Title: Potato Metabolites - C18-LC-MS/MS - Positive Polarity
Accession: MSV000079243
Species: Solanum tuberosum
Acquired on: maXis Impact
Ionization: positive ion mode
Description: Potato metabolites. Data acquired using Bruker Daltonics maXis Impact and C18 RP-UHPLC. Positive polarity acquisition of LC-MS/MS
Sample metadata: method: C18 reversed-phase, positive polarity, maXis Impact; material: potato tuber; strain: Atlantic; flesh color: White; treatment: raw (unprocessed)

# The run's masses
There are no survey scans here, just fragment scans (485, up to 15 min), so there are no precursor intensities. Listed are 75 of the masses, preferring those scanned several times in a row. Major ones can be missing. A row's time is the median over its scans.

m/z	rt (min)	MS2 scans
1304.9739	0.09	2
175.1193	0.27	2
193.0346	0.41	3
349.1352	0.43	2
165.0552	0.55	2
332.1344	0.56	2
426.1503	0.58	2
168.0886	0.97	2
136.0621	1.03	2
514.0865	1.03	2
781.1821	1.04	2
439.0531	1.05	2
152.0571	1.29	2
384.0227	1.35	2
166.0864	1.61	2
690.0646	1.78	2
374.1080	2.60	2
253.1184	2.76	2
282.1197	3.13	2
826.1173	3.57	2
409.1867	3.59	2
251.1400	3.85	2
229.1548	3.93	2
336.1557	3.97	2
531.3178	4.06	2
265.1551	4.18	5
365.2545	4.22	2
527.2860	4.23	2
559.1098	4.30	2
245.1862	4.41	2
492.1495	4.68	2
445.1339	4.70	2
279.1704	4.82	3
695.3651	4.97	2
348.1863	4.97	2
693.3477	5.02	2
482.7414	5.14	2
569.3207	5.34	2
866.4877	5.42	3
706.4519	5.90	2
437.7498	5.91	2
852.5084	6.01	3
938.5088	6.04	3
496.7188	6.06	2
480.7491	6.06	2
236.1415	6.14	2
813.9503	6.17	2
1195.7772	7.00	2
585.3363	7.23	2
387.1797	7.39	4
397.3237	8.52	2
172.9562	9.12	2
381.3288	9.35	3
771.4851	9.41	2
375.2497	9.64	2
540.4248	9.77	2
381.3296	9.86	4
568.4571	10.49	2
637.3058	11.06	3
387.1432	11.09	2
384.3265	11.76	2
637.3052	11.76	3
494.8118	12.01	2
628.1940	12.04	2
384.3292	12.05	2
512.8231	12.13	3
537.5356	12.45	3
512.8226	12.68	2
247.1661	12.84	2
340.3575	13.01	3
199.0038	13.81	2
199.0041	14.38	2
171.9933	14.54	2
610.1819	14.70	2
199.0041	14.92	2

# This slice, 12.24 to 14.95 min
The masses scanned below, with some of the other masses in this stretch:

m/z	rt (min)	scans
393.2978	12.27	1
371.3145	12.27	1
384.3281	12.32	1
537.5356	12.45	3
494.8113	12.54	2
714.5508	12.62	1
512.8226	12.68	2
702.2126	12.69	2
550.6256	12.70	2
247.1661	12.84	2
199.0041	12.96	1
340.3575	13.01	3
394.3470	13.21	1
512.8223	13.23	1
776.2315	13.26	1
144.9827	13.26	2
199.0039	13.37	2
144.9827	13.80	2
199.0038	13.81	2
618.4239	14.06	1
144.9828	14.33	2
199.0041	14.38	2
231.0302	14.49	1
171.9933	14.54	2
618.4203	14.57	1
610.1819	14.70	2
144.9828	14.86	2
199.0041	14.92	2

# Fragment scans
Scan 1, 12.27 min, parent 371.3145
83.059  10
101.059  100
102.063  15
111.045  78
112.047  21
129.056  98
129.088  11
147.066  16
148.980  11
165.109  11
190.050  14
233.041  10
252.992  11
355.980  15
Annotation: Ion formula probably C22H43O4+.
Peak formulas, by exact mass: 147.066 C6H11O4+ | 129.056 C6H9O3+ | 111.045 C6H7O2+ | 101.059 C5H9O2+

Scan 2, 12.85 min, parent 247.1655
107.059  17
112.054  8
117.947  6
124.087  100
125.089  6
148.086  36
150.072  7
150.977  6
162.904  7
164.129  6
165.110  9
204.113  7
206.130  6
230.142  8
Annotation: Ion formula probably C12H19N6+. This scan alone may not settle the call.
Peak formulas, by exact mass: 148.086 C8H10N3+ (loss of C4H9N3) | 124.087 C6H10N3+ (loss of C6H9N3)

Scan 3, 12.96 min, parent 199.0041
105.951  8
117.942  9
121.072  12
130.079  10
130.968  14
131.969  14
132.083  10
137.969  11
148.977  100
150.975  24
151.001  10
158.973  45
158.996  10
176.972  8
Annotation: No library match. No confident formula. Losses from the precursor: CH4S to 151.001.

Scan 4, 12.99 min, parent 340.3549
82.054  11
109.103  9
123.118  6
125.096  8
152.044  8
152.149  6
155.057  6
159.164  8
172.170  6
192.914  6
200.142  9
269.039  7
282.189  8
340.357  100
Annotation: Ion formula probably C22H46NO+. This scan alone may not settle the call.

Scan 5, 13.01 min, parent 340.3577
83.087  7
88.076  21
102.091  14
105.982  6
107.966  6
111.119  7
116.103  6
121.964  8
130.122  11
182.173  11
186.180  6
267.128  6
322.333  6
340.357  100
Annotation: Ion formula probably C22H46NO+. This scan alone may not settle the call.

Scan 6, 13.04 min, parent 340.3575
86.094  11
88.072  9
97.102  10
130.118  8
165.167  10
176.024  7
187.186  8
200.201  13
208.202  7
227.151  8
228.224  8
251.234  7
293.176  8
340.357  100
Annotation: Ion formula probably C22H46NO+.

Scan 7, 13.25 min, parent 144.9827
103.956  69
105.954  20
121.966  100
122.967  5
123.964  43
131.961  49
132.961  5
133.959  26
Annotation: Reads as inorganic or metal-containing ion.

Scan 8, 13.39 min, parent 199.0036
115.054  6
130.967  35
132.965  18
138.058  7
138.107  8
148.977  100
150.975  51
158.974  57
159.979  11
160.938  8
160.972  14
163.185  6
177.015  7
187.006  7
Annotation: Reads as inorganic or metal-containing ion.

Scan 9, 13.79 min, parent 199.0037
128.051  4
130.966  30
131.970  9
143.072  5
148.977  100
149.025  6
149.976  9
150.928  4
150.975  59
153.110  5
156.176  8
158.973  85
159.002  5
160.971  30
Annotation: Reads as inorganic or metal-containing ion.

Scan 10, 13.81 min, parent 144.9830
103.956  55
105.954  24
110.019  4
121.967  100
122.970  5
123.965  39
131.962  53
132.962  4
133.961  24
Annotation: Reads as inorganic or metal-containing ion.

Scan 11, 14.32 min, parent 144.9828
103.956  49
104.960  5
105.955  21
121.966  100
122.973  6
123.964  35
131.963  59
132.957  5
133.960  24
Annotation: Reads as inorganic or metal-containing ion.

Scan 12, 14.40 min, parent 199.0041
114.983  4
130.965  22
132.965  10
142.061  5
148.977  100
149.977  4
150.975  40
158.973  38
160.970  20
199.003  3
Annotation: Reads as inorganic or metal-containing ion.

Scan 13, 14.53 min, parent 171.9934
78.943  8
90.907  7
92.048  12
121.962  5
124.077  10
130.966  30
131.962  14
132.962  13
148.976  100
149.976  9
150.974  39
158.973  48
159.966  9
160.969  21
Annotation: Reads as inorganic or metal-containing ion.

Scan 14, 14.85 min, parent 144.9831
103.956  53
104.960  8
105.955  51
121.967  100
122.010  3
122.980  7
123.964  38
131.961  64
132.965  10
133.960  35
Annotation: Reads as inorganic or metal-containing ion.

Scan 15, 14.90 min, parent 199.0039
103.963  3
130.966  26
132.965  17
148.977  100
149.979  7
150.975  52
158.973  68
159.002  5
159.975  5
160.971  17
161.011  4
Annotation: Reads as inorganic or metal-containing ion.

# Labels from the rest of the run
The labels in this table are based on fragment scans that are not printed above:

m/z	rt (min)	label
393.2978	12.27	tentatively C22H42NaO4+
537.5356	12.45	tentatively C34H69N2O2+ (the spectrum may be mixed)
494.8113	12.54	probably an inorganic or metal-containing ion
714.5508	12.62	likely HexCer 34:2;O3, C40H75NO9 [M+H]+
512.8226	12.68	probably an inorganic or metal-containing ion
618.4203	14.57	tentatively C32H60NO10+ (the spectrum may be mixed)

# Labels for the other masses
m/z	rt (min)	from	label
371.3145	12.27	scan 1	tentatively C22H43O4+
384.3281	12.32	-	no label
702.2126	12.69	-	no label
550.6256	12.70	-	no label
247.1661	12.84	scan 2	tentatively C12H19N6+
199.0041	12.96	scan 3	no label
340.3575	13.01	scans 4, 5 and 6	tentatively C22H46NO+
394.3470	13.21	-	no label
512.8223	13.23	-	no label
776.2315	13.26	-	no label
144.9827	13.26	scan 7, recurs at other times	probably an inorganic or metal-containing ion (perhaps background, or a peak's tail)
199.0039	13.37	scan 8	probably an inorganic or metal-containing ion
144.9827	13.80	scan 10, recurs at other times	probably an inorganic or metal-containing ion (perhaps background, or a peak's tail)
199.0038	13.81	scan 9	probably an inorganic or metal-containing ion
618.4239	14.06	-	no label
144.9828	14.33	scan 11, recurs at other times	probably an inorganic or metal-containing ion (perhaps background, or a peak's tail)
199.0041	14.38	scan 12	probably an inorganic or metal-containing ion
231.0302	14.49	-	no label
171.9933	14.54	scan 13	probably an inorganic or metal-containing ion
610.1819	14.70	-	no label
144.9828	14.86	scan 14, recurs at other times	probably an inorganic or metal-containing ion (perhaps background, or a peak's tail)
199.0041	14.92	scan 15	probably an inorganic or metal-containing ion